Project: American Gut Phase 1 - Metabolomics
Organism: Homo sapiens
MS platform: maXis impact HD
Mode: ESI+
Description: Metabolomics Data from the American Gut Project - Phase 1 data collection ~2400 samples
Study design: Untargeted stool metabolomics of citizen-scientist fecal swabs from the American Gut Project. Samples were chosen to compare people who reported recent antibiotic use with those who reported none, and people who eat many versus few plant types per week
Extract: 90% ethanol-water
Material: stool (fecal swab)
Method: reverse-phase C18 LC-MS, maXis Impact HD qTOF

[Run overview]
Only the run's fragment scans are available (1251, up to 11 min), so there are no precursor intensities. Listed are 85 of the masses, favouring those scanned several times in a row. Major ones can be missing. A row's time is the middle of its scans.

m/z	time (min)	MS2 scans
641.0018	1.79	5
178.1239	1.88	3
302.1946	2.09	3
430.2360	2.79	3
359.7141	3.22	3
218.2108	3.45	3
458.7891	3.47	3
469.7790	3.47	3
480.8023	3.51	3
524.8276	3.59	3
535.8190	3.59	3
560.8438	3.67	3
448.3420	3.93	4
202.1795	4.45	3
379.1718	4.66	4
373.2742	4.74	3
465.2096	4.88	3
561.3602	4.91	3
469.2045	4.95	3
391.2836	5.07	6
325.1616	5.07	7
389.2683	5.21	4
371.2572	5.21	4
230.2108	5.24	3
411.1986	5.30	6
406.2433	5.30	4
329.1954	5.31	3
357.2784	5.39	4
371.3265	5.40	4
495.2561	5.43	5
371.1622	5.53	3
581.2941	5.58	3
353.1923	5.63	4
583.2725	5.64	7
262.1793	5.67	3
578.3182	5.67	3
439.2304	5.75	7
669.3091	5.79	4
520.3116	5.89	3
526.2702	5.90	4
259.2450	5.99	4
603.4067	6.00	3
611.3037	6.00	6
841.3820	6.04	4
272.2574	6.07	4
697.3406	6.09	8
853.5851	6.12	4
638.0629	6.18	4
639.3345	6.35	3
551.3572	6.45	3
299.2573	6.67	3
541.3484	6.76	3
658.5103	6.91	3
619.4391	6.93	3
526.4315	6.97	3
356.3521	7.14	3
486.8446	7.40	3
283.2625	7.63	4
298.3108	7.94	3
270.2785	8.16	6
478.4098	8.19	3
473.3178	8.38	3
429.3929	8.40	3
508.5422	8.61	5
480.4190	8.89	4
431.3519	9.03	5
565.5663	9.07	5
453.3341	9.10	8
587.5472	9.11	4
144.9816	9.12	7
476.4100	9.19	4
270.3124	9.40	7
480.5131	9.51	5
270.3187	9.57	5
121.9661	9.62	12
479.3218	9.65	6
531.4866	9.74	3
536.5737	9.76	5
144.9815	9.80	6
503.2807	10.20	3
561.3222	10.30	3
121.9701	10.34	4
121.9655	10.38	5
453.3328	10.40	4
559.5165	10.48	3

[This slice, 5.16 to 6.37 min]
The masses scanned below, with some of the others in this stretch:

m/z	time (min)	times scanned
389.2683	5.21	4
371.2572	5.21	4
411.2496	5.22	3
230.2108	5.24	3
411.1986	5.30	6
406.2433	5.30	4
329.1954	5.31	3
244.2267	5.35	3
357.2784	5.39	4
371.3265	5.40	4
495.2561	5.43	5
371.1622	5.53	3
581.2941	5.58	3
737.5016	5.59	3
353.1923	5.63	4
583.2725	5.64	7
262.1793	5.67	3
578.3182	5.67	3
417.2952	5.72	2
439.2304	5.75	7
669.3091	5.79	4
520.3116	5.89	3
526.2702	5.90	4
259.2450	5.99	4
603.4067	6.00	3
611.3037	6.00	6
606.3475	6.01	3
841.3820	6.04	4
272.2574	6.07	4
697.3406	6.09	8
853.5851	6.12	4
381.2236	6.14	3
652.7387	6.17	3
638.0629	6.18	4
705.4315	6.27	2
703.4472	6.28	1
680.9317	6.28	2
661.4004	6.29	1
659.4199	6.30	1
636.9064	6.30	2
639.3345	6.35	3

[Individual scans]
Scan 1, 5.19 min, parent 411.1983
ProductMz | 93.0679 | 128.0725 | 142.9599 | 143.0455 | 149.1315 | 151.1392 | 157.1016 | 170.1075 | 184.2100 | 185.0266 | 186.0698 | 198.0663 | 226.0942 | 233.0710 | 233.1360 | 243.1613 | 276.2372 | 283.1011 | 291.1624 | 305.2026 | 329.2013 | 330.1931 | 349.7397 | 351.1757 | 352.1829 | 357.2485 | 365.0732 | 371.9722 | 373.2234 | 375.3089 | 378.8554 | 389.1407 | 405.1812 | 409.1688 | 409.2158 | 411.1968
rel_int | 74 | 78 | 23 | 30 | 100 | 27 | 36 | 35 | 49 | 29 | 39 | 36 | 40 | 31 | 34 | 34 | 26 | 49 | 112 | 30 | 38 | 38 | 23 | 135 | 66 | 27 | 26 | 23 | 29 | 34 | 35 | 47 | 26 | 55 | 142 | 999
Best ion formula, uncertain: C19H32NaO8+.

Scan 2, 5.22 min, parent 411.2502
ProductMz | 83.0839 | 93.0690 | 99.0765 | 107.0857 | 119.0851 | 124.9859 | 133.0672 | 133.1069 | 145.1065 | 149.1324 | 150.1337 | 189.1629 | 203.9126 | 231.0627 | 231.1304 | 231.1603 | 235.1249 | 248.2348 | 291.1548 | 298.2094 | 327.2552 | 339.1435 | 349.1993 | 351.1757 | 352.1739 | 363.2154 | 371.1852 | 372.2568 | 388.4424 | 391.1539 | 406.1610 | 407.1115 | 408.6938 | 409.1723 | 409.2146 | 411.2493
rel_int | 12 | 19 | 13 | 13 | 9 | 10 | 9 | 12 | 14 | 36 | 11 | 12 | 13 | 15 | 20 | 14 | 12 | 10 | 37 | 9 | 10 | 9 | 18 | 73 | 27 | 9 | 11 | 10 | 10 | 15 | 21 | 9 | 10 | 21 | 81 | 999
Best ion formula, uncertain: C24H36NaO4+. A better scan would help confirm this.

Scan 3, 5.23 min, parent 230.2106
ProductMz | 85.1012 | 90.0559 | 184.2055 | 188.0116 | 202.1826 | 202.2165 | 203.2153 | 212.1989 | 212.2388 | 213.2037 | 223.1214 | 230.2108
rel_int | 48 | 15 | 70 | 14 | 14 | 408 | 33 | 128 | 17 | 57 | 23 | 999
Likely formula C13H27NO2 ([M+H]+, ion C13H28NO2+). A better scan would help confirm this. Estimated probability 0.87.
Annotated peaks: 85.1012: C6H13+ | 184.2055: C12H26N+ | 202.2165: C12H28NO+ | 230.2108: precursor

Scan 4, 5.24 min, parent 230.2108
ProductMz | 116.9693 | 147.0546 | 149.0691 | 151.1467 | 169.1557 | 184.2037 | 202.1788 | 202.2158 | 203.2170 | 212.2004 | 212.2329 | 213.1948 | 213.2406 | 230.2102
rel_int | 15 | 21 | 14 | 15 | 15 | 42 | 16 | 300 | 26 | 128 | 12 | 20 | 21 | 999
Likely formula C13H27NO2 ([M+H]+, ion C13H28NO2+). A better scan would help confirm this. Estimated probability 0.88.
Annotated peaks: 202.1788: C11H24NO2+ | 202.2158: C12H28NO+ | 212.2004: C13H26NO+ | 230.2102: precursor

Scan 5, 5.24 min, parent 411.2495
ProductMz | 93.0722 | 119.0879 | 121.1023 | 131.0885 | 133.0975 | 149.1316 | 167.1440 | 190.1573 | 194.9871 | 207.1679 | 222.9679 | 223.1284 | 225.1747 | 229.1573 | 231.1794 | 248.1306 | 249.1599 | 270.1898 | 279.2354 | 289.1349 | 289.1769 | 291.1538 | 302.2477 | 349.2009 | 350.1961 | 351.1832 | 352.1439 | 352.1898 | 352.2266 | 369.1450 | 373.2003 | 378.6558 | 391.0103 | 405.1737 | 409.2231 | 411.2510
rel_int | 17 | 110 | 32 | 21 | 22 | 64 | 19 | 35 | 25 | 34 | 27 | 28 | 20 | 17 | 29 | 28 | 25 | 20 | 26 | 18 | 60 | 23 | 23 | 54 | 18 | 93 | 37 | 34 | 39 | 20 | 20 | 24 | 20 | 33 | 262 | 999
Best ion formula, uncertain: C24H36NaO4+. A better scan would help confirm this.

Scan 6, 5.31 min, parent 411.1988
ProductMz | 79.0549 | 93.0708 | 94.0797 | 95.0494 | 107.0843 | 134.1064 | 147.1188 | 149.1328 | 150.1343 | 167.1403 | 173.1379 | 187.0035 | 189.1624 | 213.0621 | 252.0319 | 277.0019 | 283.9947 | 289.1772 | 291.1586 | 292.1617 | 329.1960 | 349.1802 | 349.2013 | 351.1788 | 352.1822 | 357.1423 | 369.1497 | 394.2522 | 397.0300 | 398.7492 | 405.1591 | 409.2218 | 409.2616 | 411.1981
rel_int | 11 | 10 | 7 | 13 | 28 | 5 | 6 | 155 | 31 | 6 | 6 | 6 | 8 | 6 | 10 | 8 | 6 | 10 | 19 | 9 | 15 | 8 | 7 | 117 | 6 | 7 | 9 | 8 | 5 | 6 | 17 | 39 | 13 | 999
Likely formula C19H32O8 ([M+Na]+, ion C19H32NaO8+). Estimated probability 0.96.
Annotated peaks: 79.0549: C6H7+ | 95.0494: C6H7O+ | 149.1328: C11H17+ | 189.1624: C14H21+ | 289.1772: C16H26NaO3+ | 291.1586: C17H23O4+ | 329.1960: C17H29O6+ | 369.1497: C16H26NaO8+ | 411.1981: precursor

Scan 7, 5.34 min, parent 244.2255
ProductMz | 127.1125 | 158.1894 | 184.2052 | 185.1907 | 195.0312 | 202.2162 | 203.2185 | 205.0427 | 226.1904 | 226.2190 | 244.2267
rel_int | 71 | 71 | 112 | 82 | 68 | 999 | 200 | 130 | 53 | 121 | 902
Likely formula C14H29NO2 ([M+H]+, ion C14H30NO2+). Estimated probability 0.95.
Annotated peaks: 127.1125: C8H15O+ | 158.1894: C10H24N+ | 184.2052: C12H26N+ | 185.1907: C12H25O+ | 202.2162: C12H28NO+ | 244.2267: precursor
Ranked candidates for C14H29NO2 [M+H]+: CCCCCCCCCCN(CCO)C(C)=O (in silico) 0.21 | other 0.79

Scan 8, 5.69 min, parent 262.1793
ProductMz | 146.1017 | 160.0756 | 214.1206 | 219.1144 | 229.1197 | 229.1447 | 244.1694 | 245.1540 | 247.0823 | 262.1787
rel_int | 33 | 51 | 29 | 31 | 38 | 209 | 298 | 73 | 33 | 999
The ion is C16H24NO2+. Estimated probability 0.92.
Annotated peaks: 160.0756: C10H10NO+ | 229.1447: C15H19NO+• | 244.1694: C16H22NO+ | 245.1540: C16H21O2+ | 262.1787: precursor
Ranked candidates for C16H23NO2 [M+H]+: Acrifoline, CC1CC23C4=CCCN2CCCC3C(O)CC4C1=O 0.12 | CC1CC2C3=CCCN4CCCC(C(=O)C2O)C34C1 0.04 | CC1CC23C4=CCCN2CCCC3C(=O)CC4C1O 0.04 | other 0.80

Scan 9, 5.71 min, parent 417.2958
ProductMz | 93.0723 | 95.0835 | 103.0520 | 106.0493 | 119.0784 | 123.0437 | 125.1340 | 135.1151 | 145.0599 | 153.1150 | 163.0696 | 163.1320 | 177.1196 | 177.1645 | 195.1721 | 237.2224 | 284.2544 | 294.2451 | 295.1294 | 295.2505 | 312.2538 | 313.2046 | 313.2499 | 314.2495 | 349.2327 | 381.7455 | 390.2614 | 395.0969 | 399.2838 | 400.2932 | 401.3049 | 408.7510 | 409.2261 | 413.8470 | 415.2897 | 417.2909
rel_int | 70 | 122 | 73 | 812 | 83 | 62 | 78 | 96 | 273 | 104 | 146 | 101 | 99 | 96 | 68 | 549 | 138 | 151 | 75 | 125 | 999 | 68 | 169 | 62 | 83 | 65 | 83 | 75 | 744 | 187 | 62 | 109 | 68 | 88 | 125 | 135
Likely formula C21H40N2O6 ([M+H]+, ion C21H41N2O6+). Estimated probability 0.92.
Annotated peaks: 106.0493: C3H8NO3+ | 123.0437: C7H7O2+ | 145.0599: C5H9N2O3+ | 163.1320: C8H19O3+ | 177.1645: C13H21+ | 312.2538: C18H34NO3+ | 349.2327: C16H33N2O6+ | 399.2838: C21H39N2O5+ | 417.2909: precursor
Ranked candidates for C21H40N2O6 [M+H]+: CCCCCCCCCCCCCC(O)CC(=O)NCC(=O)NC(CO)C(=O)O (in silico) 0.20 | CC(C)CCCCCCCCCCC(O)CC(=O)NCC(=O)NC(CO)C(=O)O (in silico) 0.04 | other 0.76

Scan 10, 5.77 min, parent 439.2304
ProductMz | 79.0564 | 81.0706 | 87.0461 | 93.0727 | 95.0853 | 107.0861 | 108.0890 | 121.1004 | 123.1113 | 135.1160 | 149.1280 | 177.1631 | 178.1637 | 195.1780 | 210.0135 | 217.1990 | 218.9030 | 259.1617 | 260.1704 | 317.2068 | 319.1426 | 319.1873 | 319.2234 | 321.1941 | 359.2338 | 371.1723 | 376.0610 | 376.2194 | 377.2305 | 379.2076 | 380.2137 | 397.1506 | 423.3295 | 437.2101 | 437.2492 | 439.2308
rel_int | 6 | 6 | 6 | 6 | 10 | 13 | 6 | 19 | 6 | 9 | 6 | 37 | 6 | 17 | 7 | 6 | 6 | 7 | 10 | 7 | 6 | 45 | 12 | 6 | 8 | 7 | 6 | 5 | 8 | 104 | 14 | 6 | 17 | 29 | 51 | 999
Likely formula C21H36O8 ([M+Na]+, ion C21H36NaO8+). Estimated probability 0.94. Likely class: Carboxylic acids and derivatives.
Annotated peaks: 81.0706: C6H9+ | 95.0853: C7H11+ | 107.0861: C8H11+ | 121.1004: C9H13+ | 135.1160: C10H15+ | 177.1631: C13H21+ | 317.2068: C18H30NaO3+ | 319.1873: C17H28NaO4+ | 319.2234: C18H32NaO3+ | 377.2305: C20H34NaO5+ | 379.2076: C19H32NaO6+ | 439.2308: precursor

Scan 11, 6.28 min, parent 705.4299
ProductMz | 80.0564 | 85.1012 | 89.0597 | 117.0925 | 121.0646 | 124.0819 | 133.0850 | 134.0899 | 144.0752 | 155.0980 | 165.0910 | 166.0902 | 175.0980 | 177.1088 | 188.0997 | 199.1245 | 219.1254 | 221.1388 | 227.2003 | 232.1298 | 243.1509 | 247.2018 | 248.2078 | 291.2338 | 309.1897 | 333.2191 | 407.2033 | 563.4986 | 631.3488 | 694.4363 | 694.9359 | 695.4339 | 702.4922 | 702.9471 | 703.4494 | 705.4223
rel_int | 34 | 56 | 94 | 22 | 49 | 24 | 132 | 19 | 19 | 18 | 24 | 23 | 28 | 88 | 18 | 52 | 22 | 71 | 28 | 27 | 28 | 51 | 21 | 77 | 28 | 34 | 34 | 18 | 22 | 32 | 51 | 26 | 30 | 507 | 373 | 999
By mass alone: 89.0597 C4H9O2+, 85.1012 C6H13+. Formula: undetermined. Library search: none.

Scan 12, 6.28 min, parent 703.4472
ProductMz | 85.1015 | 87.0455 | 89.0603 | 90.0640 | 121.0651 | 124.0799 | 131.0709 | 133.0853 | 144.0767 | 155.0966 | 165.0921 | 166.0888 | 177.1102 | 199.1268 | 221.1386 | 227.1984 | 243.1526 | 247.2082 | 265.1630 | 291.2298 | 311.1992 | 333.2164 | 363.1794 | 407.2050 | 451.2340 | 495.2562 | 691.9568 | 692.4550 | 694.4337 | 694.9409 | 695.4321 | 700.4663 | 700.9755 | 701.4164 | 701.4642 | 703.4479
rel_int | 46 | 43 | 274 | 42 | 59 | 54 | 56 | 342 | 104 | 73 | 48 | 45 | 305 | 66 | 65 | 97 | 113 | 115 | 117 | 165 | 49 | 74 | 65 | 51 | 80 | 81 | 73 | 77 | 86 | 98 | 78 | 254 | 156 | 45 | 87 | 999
By mass alone: 131.0709 C6H11O3+, 121.0651 C8H9O+, 89.0603 C4H9O2+, 85.1015 C6H13+. Formula: undetermined. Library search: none.

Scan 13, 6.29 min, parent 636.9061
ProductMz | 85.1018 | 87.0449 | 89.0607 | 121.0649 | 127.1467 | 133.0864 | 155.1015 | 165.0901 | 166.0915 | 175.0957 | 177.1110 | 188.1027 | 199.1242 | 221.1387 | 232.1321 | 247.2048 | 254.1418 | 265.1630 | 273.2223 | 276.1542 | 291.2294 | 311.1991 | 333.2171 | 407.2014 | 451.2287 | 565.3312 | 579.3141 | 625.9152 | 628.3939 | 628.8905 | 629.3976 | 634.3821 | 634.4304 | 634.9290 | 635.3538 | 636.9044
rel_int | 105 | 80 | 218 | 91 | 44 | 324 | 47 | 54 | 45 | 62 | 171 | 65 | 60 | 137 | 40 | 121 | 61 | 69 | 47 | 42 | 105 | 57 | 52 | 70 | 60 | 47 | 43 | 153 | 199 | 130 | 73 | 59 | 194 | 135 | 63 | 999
By mass alone: 133.0864 C6H13O3+, 121.0649 C8H9O+, 87.0449 C4H7O2+, 85.1018 C6H13+. Formula: undetermined. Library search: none.

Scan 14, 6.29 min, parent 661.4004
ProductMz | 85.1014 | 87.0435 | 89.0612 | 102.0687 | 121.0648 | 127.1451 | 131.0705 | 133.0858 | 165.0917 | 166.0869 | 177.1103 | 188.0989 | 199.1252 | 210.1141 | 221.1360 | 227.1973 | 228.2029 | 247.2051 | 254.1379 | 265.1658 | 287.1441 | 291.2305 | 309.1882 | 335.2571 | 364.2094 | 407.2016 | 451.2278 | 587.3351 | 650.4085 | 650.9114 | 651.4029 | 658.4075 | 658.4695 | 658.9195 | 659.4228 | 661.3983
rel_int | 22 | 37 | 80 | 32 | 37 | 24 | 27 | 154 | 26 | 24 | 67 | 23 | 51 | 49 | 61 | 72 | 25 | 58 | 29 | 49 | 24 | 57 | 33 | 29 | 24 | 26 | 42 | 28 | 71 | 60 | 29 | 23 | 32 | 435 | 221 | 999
By mass alone: 166.0869 C9H12NO2+, 165.0917 C10H13O2+, 131.0705 C6H11O3+, 121.0648 C8H9O+, 87.0435 C4H7O2+. Formula: undetermined. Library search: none.

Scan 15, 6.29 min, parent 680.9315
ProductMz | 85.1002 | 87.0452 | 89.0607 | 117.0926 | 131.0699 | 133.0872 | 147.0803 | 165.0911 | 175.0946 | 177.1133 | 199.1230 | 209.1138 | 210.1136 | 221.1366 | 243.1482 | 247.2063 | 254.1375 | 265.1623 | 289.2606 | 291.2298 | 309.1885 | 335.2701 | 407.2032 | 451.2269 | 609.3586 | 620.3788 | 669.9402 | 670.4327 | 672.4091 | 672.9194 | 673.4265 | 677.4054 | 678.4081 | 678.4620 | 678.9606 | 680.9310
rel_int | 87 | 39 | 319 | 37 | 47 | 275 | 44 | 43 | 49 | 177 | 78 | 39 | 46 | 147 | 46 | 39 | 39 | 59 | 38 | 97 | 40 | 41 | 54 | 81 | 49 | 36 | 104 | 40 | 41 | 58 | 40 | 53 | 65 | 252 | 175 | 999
By mass alone: 85.1002 C6H13+. Formula: undetermined. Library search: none.

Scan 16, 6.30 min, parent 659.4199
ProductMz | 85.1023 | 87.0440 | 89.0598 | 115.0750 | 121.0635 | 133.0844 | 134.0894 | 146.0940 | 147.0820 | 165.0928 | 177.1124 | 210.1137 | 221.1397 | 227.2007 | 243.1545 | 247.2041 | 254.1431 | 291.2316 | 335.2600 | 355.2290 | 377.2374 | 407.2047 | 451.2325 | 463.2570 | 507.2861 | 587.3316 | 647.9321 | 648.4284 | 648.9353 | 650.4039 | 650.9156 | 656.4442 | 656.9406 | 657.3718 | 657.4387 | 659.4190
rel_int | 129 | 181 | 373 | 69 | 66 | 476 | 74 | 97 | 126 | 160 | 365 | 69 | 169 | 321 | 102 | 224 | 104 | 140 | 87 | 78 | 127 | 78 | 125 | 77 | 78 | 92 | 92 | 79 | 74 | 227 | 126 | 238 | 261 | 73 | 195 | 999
By mass alone: 89.0598 C4H9O2+, 87.0440 C4H7O2+. Formula: undetermined. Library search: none.

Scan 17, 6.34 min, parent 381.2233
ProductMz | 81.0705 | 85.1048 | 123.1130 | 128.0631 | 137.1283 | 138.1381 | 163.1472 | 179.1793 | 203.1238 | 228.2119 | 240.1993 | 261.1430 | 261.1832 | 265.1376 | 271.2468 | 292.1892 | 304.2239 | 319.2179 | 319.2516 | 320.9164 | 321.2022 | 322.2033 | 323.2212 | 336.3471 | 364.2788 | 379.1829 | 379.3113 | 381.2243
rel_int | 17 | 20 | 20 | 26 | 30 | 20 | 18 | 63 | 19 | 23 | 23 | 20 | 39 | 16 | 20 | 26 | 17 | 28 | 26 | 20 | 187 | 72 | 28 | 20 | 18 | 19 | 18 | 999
Best ion formula, uncertain: C19H34NaO6+. A better scan would help confirm this.

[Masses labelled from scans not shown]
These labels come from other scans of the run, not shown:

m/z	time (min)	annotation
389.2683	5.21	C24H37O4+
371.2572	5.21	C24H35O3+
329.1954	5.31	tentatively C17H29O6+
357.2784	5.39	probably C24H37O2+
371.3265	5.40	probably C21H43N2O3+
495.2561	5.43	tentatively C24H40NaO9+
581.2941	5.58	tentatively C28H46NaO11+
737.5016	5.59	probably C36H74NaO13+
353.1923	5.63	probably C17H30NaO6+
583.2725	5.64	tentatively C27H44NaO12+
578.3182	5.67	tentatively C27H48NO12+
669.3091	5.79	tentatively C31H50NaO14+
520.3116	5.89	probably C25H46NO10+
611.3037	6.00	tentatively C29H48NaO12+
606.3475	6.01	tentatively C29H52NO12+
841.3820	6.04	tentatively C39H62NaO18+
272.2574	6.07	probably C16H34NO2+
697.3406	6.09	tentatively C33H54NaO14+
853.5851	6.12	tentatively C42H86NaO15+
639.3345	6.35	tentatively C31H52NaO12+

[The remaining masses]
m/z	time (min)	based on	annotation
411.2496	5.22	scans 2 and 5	tentatively C24H36NaO4+
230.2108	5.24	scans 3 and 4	probably C13H27NO2 [M+H]+
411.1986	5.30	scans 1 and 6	probably C19H32O8 [M+Na]+
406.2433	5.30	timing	probably [M+NH4]+ of the molecule that gives 411.1986 (C19H32O8)
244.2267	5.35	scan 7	probably C14H29NO2 [M+H]+
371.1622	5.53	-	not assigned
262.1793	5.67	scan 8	C16H24NO2+
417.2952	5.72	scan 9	probably C21H40N2O6 [M+H]+
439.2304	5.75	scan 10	probably C21H36O8 [M+Na]+
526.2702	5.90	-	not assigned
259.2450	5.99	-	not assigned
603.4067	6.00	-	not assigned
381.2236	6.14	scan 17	tentatively C19H34NaO6+
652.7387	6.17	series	probably a PEG-type polymer or detergent, in a series with steps of C2H4O
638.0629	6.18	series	probably a PEG-type polymer or detergent, in a series with steps of C2H4O
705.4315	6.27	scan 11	not assigned
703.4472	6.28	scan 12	not assigned
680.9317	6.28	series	probably a PEG-type polymer or detergent, in a series with steps of C2H4O
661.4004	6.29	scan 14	not assigned
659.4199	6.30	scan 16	not assigned
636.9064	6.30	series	probably a PEG-type polymer or detergent, in a series with steps of C2H4O

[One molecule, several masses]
- At 5.30 min, 2 masses probably come from one molecule, C19H32O8: 411.1986 [M+Na]+ and 406.2433 [M+NH4]+.